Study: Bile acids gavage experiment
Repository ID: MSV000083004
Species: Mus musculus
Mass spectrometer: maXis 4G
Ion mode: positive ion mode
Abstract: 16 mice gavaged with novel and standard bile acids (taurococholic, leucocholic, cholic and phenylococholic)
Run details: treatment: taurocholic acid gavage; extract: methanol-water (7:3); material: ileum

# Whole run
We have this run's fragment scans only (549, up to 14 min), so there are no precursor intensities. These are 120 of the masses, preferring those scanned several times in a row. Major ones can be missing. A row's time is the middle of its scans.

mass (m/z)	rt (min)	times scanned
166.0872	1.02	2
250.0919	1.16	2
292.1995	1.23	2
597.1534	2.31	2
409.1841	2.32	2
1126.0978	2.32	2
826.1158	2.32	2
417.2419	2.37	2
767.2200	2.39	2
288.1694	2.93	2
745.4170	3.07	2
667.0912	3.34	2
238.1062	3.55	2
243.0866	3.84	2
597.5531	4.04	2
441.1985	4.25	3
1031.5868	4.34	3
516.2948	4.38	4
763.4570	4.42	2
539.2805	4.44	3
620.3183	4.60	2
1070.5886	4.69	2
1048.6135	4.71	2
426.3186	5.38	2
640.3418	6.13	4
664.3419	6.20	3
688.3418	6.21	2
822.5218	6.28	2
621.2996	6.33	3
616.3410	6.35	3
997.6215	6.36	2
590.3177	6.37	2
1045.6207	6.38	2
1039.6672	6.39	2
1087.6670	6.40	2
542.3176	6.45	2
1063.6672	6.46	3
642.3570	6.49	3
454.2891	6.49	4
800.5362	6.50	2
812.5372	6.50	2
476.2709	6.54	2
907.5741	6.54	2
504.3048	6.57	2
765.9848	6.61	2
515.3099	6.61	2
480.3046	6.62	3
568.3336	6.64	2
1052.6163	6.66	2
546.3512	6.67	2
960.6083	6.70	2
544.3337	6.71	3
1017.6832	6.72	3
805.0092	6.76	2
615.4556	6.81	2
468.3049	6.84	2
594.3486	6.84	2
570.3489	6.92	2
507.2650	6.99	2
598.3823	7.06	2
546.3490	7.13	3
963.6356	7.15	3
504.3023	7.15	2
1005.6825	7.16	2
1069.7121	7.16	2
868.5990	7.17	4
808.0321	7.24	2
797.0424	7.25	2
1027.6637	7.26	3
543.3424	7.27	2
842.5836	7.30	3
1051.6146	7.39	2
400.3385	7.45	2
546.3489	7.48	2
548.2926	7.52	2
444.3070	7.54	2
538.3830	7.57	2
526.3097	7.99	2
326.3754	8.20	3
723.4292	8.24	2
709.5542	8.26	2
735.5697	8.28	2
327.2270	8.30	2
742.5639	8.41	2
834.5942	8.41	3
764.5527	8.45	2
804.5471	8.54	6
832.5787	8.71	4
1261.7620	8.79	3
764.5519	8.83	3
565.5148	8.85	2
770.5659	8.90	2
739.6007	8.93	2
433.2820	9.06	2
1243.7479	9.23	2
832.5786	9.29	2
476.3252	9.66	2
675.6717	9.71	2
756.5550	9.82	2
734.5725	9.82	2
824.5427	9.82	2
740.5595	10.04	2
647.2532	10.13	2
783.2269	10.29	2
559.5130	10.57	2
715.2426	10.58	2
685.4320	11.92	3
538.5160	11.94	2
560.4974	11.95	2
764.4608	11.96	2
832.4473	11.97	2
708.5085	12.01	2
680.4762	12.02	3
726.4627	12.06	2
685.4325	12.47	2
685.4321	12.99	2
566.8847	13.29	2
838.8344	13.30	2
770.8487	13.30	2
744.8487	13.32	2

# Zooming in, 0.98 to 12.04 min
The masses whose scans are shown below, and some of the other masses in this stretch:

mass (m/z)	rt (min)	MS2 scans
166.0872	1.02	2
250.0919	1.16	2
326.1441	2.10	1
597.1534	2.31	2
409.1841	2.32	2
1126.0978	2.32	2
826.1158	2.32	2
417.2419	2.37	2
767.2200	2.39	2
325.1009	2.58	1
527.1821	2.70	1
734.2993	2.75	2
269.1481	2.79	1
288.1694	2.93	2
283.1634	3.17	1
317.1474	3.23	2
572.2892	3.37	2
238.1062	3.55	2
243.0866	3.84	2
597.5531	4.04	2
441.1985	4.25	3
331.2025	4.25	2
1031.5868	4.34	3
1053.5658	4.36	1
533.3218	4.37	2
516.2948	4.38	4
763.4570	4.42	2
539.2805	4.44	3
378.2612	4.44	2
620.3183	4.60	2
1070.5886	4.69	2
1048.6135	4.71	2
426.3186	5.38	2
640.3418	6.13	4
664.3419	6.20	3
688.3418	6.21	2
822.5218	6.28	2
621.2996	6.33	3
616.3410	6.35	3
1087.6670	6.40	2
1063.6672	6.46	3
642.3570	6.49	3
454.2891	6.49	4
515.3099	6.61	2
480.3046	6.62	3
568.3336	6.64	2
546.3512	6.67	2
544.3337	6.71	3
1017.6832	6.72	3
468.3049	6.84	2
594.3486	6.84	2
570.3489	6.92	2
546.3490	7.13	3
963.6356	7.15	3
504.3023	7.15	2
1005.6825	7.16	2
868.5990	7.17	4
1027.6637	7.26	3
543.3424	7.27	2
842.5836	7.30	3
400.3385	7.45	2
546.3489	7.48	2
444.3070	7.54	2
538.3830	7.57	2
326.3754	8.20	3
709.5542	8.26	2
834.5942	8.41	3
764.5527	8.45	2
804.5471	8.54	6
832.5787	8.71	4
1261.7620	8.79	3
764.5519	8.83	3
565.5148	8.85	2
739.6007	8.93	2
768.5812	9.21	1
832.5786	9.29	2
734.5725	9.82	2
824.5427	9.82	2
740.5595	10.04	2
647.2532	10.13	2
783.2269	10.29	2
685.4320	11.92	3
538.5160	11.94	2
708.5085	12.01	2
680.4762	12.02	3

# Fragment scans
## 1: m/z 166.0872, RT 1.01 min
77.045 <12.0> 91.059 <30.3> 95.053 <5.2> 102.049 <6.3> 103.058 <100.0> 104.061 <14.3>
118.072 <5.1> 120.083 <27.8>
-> Best ion formula, uncertain: C9H12NO2+. Much of the strong signal is not assigned to this ion.

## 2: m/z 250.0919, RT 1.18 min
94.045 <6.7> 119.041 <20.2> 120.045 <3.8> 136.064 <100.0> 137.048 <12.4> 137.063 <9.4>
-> C10H12N5O3+; most likely C10H11N5O3 as [M+H]+. No structure assigned. This scan alone may not settle the call. Estimated probability 0.76.
Peaks:
m/z 136.064 C7H8N2O+•
Structure candidates for C10H11N5O3 [M+H]+, most likely first:
Nc1ncnc2c1ncn2C1OC(CO)C=C1O: 8%
Nc1ncnc2c1ncn2C1C=C(O)C(CO)O1 (in silico): 5%
Nc1ncnc2c1ncn2C1OC(CO)C2OC21: 3%
not listed: 84%

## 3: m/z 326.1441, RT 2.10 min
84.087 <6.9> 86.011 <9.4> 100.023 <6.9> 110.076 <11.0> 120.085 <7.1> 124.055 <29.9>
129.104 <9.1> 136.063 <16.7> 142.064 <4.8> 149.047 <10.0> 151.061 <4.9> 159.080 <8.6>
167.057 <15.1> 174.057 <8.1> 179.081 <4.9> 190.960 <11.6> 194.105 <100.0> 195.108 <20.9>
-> C13H20N5O5+; most likely C13H19N5O5 as [M+H]+. No structure assigned. Estimated probability 0.81. Class: Purine nucleosides.
Peaks:
m/z 194.105 C8H12N5O+
m/z 167.057 C6H7N4O2+
m/z 151.061 C5H11O5+
m/z 149.047 C6H5N4O+
m/z 136.063 C5H6N5+

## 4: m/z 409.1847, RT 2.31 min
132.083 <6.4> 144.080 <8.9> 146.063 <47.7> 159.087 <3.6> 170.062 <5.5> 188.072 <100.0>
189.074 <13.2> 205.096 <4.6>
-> C22H25N4O4+; most likely C22H24N4O4 as [M+H]+. No structure assigned. This scan alone may not settle the call. Estimated probability 0.88.
Peaks:
m/z 188.072 C11H10NO2+
m/z 170.062 C11H8NO+

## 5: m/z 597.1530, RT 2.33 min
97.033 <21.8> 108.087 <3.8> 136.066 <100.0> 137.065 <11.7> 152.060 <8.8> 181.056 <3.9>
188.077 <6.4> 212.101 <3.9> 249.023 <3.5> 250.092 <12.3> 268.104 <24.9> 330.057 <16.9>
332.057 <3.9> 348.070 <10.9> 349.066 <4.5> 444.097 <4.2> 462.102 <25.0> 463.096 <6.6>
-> Tentatively Nc1ncnc2c1ncn2C1OC(COP(=O)(O)OC2C(CO)OC(n3cnc4c(N)ncnc43)C2O)C(O)C1O or a related isomer (C20H25N10O10P, [M+H]+). Estimated probability 0.52. Class: Purine nucleotides.
Peaks:
m/z 444.097 C16H15N9O5P+
Structure candidates for C20H25N10O10P [M+H]+, most likely first:
Nc1ncnc2c1ncn2C1OC(COP(=O)(O)OC2C(CO)OC(n3cnc4c(N)ncnc43)C2O)C(O)C1O: 32%
Nc1ncnc2c1ncn2C1OC(COP(=O)(O)OC2C(O)C(CO)OC2n2cnc3c(N)ncnc32)C(O)C1O: 10%
Nc1ncnc2c1ncn2C1OC(COP(=O)(O)OCC2OC(n3cnc4c(N)ncnc43)C(O)C2O)C(O)C1O: 4%
COC1OC(n2cnc3c(N)ncnc32)C(O)C1OP(=O)(O)OCC1OC(n2cnc3c(N)ncnc32)C(O)C1O: 4%
not listed: 50%

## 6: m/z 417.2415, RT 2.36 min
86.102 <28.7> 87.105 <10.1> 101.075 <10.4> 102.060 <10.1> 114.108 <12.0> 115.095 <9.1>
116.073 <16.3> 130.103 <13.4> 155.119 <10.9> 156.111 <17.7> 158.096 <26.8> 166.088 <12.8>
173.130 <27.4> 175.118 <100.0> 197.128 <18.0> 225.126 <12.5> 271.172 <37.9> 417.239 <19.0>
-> The ion is C17H33N6O6+. This scan alone may not settle the call.

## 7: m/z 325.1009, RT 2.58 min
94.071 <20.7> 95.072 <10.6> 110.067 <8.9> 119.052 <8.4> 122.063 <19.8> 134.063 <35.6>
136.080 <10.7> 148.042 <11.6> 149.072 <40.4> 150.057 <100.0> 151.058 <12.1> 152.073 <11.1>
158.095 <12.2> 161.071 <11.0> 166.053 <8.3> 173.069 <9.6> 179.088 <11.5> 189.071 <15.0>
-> Precursor loses C6H8O6 to 149.072.

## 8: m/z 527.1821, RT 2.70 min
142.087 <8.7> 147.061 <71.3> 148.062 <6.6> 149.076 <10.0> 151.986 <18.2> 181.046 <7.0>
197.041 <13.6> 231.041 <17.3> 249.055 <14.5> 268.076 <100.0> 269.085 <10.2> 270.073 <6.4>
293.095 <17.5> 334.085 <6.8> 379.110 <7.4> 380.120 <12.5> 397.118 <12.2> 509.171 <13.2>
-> C19H35N4O9S2+; most likely C19H34N4O9S2 as [M+H]+. No structure assigned. Estimated probability 0.88. Class: Carboxylic acids and derivatives.
Peaks:
m/z 397.118 C16H21N4O6S+
m/z 197.041 C4H9N2O7+
m/z 149.076 C5H13N2OS+
m/z 142.087 C7H12NO2+
Structure candidates for C19H34N4O9S2 [M+H]+, most likely first:
CC(C)(CO)C(O)C(=O)NCCC(=O)NCCSSCC(NC(=O)CCC(N)C(=O)O)C(=O)O (in silico): 21%
not listed: 79%

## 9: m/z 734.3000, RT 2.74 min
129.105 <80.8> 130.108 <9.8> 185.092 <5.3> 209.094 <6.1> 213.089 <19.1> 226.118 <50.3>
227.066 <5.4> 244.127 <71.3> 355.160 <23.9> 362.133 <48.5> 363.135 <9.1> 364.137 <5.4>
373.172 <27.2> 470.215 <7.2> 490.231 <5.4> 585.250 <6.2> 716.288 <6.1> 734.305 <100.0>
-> C29H48N7O13S+; most likely C29H47N7O13S as [M+H]+. No structure assigned. Estimated probability 0.92.
Peaks:
m/z 734.305 C29H48N7O13S+ (precursor)
m/z 470.215 C21H32N3O9+
m/z 244.127 C5H18N5O6+
m/z 209.094 C10H13N2O3+

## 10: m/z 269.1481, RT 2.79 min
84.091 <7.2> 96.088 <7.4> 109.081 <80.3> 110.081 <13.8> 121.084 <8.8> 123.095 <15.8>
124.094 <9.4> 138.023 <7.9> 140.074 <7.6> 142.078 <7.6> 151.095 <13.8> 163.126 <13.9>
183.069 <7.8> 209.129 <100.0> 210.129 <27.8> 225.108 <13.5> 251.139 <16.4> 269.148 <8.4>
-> Best ion formula, uncertain: C13H21N2O4+. Much of the strong signal is not assigned to this ion.

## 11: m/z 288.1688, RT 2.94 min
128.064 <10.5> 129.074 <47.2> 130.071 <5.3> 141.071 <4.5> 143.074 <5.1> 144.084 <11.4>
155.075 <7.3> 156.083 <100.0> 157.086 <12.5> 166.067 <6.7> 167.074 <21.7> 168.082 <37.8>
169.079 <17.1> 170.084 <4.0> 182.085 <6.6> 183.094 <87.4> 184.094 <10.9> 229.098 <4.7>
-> Best ion formula, uncertain: C16H22N3O2+. Estimated probability 0.62.
Peaks:
m/z 229.098 C13H13N2O2+ loss of C3H9N
m/z 183.094 C12H11N2+
m/z 168.082 C12H10N+
m/z 167.074 C12H9N+•
m/z 156.083 C11H10N+
m/z 141.071 C11H9+

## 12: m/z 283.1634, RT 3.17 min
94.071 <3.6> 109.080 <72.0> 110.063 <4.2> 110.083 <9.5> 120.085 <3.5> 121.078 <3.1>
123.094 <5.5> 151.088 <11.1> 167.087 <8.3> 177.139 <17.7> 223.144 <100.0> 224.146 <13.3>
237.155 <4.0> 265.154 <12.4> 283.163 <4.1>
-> Best ion formula, uncertain: C14H23N2O4+. Estimated probability 0.53.
Peaks:
m/z 223.144 C12H19N2O2+ loss of C2H4O2
m/z 177.139 C11H17N2+
m/z 167.087 C13H11+
m/z 151.088 C8H11N2O+

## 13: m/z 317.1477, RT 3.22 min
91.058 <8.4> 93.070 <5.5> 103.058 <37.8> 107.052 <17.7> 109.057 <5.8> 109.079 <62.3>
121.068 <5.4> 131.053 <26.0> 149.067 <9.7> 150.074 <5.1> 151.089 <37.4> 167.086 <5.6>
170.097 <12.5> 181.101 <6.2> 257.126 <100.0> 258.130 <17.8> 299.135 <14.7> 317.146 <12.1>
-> Low-mass fragments fit 93.070 C7H9+.

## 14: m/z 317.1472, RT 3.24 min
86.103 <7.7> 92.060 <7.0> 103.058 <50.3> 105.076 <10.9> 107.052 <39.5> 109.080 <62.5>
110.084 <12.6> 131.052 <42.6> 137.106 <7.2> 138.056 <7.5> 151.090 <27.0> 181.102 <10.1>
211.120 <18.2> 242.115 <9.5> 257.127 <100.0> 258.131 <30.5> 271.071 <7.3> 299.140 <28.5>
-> Best ion formula, uncertain: C17H21N2O4+. Much of the strong signal is not assigned to this ion.

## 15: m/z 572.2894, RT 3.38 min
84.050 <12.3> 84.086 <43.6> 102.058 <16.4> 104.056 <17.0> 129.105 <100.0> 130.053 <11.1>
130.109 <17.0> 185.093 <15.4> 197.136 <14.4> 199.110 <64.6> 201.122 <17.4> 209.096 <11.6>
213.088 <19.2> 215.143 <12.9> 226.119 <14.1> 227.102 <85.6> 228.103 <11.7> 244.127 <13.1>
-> Best ion formula, uncertain: C25H42N5O10+. Estimated probability 0.71.
Peaks:
m/z 244.127 C5H18N5O6+
m/z 226.119 C10H16N3O3+
m/z 215.143 C13H17N3+•
m/z 213.088 C9H13N2O4+
m/z 199.110 C9H15N2O3+
m/z 185.093 C8H13N2O3+
m/z 130.053 C8H6N2+•

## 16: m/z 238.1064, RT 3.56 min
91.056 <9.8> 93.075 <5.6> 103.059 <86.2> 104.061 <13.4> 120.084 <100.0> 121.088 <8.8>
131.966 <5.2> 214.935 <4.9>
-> The ion is C12H16NO4+. This scan alone may not settle the call. Much of the strong signal is not assigned to this ion.

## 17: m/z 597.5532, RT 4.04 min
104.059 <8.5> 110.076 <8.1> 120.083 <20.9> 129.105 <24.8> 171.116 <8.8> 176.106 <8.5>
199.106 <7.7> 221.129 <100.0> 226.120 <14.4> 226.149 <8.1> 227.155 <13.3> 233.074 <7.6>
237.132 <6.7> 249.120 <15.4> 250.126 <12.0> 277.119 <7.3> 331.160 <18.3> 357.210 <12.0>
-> Tentative formulas, best first: C36H73N2O4+, score 0.11.

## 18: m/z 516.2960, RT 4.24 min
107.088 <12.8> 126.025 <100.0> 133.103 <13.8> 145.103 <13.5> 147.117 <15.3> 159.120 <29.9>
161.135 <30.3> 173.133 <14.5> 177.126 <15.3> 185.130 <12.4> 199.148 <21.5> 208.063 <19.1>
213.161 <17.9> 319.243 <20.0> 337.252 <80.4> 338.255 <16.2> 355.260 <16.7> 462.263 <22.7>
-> The ion is C26H46NO7S+.

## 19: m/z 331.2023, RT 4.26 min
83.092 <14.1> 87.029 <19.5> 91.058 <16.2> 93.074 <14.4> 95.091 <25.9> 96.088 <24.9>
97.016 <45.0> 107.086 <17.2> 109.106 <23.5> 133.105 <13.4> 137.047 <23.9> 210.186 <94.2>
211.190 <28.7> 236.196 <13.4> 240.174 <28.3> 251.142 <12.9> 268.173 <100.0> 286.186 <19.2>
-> Precursor loses CH3NO to 286.186. Low-mass fragments fit 107.086 C8H11+.

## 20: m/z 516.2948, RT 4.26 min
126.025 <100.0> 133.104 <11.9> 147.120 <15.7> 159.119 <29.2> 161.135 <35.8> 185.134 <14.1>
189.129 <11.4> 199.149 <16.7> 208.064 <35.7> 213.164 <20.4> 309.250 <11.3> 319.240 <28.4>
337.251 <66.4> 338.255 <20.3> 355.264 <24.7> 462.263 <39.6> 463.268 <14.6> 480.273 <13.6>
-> The ion is C26H46NO7S+. This scan alone may not settle the call.

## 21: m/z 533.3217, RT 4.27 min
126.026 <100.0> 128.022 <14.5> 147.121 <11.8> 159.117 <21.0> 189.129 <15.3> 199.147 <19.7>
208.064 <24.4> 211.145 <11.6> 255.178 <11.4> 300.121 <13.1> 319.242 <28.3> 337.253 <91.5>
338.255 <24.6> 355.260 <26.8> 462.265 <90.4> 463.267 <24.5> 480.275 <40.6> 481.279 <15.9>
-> [M+NH4]+ of C26H45NO7S; best candidate, uncertain: taurohyocholic acid, CC(CCC(=O)NCCS(=O)(=O)O)C1CCC2C3C(O)C(O)C4CC(O)CCC4(C)C3CCC12C. Estimated probability 0.66. Class: Steroids and steroid derivatives.
Peaks:
m/z 355.260 C19H35N2O4+
m/z 300.121 C14H20O7+•
m/z 255.178 C15H27OS+
m/z 211.145 C11H19N2O2+
m/z 189.129 C13H17O+
m/z 159.117 C12H15+
m/z 147.121 C8H19S+
m/z 128.022 C4H4N2O3+•
m/z 126.026 C5H6N2S+•
Structure candidates for C26H45NO7S [M+NH4]+, most likely first:
taurohyocholic acid, CC(CCC(=O)NCCS(=O)(=O)O)C1CCC2C3C(O)C(O)C4CC(O)CCC4(C)C3CCC12C: 66%
CC(CCC(=O)NCCS(=O)(=O)O)C1CCC2C3(O)CCC4CC(O)CCC4(C)C3CC(O)C12C: 5%
not listed: 29%

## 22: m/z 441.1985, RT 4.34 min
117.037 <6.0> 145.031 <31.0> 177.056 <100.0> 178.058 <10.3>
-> Tentatively Diferuloyl putrescine, COc1cc(C=CC(=O)NCCCCNC(=O)C=Cc2ccc(O)c(OC)c2)ccc1O or a related isomer (C24H28N2O6, [M+H]+). This scan alone may not settle the call. Estimated probability 0.58.
Peaks:
m/z 177.056 C10H9O3+
Structure candidates for C24H28N2O6 [M+H]+, most likely first:
Diferuloyl putrescine, COc1cc(C=CC(=O)NCCCCNC(=O)C=Cc2ccc(O)c(OC)c2)ccc1O: 32%
COc1cc(C=CC(=O)N(CCCCN)C(=O)C=Cc2ccc(O)c(OC)c2)ccc1O: 3%
not listed: 65%

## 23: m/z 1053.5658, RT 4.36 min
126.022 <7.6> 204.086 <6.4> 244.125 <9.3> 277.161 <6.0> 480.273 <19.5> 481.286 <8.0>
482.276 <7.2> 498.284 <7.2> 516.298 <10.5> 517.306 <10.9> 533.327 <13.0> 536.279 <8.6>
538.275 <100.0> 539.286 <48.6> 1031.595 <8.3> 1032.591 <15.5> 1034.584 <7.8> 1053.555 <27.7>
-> Elutes with scan 21, and together they fit one molecule, C26H45NO7S, as [M+NH4]+ there and [2M+Na]+ here. So this ion is probably C52H90N2NaO14S2+.

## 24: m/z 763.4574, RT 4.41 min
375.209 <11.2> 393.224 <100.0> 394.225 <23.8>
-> Best ion formula, uncertain: C40H68NaO12+. This scan alone may not settle the call. Estimated probability 0.68.
Peaks:
m/z 393.224 C29H29O+

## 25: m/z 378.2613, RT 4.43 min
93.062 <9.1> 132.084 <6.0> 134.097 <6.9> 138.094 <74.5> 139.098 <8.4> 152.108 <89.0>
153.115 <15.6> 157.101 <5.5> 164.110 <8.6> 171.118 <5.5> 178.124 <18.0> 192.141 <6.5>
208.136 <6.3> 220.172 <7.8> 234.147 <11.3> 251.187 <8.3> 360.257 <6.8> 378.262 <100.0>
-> Low-mass fragments fit 171.118 C13H15+, 152.108 C9H14NO+, 134.097 C9H12N+.

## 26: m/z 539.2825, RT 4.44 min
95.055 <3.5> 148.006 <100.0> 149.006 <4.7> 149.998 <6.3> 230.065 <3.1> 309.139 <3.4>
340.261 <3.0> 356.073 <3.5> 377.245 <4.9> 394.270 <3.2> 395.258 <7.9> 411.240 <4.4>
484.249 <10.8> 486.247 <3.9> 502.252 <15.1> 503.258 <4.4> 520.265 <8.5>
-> Tentatively Taurocholic acid, CC(CCC(=O)NCCS(=O)(=O)O)C1CCC2C3C(O)CC4CC(O)CCC4(C)C3CC(O)C12C or a related isomer (C26H45NO7S, [M+Na]+). The selected precursor is its M+1 isotope peak. Estimated probability 0.60.

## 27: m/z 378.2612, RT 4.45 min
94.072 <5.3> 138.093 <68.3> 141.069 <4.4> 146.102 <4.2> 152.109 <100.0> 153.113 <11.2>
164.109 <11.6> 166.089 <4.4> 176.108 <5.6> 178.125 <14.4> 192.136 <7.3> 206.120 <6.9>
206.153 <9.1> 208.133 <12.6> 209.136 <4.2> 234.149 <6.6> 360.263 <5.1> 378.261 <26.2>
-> The ion is C22H36NO4+. This scan alone may not settle the call. Much of the strong signal is not assigned to this ion.

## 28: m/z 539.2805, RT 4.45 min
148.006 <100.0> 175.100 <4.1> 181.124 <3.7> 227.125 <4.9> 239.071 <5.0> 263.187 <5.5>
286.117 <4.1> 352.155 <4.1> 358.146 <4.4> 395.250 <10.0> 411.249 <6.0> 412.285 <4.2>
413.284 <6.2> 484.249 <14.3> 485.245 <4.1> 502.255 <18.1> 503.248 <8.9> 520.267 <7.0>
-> Best ion formula, uncertain: C26H45NNaO7S+. The selected precursor is its M+1 isotope peak. Estimated probability 0.76.

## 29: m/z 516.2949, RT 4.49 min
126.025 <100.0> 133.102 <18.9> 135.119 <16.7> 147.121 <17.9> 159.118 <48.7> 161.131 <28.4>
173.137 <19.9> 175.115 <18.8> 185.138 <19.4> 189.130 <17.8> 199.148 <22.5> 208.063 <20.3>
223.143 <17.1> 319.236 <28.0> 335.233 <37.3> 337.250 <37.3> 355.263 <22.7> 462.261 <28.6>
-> This mass peaks at the same time as that of scan 21, and the two masses fit one molecule, C26H45NO7S, as [M+NH4]+ there and [M+H]+ here. The ion is then C26H46NO7S+.

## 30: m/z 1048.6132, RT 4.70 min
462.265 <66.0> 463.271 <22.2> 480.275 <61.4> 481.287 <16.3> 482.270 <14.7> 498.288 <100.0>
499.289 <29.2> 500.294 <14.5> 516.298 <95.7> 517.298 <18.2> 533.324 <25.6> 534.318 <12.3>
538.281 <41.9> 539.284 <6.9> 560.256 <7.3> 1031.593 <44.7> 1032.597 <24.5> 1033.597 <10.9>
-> Best ion formula, uncertain: C52H94N3O14S2+. This ion alone may not settle the call. Estimated probability 0.85.
Peaks:
m/z 1032.597 C51H90N3O14S2+ loss of CH4
m/z 1031.593 C52H91N2O14S2+ loss of NH3

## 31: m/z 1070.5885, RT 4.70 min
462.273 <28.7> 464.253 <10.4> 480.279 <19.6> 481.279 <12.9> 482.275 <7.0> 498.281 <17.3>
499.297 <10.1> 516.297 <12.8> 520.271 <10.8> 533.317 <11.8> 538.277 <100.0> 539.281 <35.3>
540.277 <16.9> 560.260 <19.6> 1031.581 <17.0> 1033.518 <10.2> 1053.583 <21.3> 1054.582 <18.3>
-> The ion is C52H93N3NaO14S2+. This ion alone may not settle the call. Much of the strong signal is not assigned to this ion.

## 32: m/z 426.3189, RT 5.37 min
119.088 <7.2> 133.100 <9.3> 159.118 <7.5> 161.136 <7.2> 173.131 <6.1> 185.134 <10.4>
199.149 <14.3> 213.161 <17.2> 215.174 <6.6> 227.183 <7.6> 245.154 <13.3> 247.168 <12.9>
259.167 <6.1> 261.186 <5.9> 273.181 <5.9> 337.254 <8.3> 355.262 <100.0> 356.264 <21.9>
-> The ion is C24H44NO5+. This scan alone may not settle the call.

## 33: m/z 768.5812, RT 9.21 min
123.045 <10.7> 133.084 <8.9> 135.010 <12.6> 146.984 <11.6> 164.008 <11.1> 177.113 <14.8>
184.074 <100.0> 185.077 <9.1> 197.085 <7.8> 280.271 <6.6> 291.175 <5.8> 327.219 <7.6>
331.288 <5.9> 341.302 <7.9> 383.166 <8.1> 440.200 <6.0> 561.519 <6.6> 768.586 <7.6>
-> Best ion formula, uncertain: C44H83NO7P+. Estimated probability 0.76. Class: Glycerophospholipids.
Peaks:
m/z 768.586 C44H83NO7P+ (precursor)
m/z 184.074 C5H15NO4P+
m/z 123.045 C7H7O2+

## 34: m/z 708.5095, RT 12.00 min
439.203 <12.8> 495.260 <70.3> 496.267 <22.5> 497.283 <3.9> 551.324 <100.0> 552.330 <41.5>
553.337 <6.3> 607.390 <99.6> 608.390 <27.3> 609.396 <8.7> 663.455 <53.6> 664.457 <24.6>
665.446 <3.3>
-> Tentative formulas, best first: C37H75NO9P+, score 0.25.

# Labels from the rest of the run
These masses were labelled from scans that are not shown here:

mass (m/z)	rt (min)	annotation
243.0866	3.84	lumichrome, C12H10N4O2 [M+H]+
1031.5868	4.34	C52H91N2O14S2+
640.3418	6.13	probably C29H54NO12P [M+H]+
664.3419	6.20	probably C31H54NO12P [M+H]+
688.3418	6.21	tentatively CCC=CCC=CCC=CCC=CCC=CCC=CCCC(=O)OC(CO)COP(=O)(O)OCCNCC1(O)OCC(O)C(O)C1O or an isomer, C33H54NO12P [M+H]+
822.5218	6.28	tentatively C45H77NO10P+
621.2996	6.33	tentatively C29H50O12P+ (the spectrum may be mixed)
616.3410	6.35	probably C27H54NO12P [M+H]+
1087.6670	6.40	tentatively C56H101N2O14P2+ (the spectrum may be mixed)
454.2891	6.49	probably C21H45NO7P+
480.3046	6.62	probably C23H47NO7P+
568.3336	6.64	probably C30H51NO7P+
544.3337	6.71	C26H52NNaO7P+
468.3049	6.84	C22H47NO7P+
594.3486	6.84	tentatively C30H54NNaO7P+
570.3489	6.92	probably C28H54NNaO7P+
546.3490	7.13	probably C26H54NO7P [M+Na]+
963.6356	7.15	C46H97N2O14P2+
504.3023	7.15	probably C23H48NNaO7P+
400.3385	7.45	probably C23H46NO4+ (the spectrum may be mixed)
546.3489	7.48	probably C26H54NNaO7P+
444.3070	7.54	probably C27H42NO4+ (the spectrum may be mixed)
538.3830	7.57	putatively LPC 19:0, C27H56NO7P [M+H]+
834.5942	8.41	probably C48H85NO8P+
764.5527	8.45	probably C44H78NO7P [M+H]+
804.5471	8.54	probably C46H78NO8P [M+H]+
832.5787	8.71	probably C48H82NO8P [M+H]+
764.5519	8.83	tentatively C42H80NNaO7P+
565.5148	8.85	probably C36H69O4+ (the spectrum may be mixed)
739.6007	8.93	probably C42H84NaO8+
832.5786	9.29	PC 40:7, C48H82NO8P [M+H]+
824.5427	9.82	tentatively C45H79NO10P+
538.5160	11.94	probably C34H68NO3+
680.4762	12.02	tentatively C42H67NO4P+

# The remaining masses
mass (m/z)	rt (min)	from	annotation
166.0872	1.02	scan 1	tentatively C9H12NO2+ (the spectrum may be mixed)
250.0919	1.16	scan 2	probably C10H11N5O3 [M+H]+
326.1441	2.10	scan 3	probably C13H19N5O5 [M+H]+
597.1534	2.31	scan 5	tentatively Nc1ncnc2c1ncn2C1OC(COP(=O)(O)OC2C(CO)OC(n3cnc4c(N)ncnc43)C2O)C(O)C1O or an isomer, C20H25N10O10P [M+H]+
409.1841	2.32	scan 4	probably C22H24N4O4 [M+H]+
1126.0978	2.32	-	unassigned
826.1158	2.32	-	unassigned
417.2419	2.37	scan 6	probably C17H33N6O6+
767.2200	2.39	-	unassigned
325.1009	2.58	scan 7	unassigned
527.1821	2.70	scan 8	probably C19H34N4O9S2 [M+H]+
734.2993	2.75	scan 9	probably C29H47N7O13S [M+H]+
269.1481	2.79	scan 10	tentatively C13H21N2O4+ (the spectrum may be mixed)
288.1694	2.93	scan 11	tentatively C16H22N3O2+
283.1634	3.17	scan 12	tentatively C14H23N2O4+
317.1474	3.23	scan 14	tentatively C17H21N2O4+ (the spectrum may be mixed)
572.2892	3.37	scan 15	tentatively C25H42N5O10+
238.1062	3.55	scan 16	probably C12H16NO4+ (the spectrum may be mixed)
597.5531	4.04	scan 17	unassigned
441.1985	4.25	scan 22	tentatively Diferuloyl putrescine or an isomer, C24H28N2O6 [M+H]+
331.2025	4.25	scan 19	unassigned
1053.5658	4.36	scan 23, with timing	probably [2M+Na]+ of the molecule that gives 533.3218 (tentatively taurohyocholic acid)
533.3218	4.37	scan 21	tentatively taurohyocholic acid, C26H45NO7S [M+NH4]+
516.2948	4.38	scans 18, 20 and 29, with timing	probably [M+H]+ of the molecule that gives 533.3218 (tentatively taurohyocholic acid)
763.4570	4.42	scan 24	tentatively C40H68NaO12+
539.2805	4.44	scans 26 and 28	perhaps an isotope peak of C26H45NNaO7S+
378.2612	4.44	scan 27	probably C22H36NO4+ (the spectrum may be mixed)
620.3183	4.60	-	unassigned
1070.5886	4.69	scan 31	probably C52H93N3NaO14S2+ (the spectrum may be mixed)
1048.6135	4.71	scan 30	tentatively C52H94N3O14S2+
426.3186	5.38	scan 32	probably C24H44NO5+
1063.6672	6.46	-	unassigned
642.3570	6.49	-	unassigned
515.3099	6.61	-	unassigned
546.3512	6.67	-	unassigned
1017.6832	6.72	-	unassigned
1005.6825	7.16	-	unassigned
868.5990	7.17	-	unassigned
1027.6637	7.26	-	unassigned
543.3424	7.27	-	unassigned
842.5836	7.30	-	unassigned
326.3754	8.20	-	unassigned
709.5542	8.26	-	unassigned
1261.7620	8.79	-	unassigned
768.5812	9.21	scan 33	tentatively C44H83NO7P+
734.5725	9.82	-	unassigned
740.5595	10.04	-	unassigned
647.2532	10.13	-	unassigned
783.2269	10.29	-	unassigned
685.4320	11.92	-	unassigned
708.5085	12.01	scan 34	unassigned

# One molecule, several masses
- At 4.37 min, 3 masses probably come from one molecule, tentatively taurohyocholic acid (C26H45NO7S): 533.3218 [M+NH4]+, 516.2948 [M+H]+ and 1053.5658 [2M+Na]+.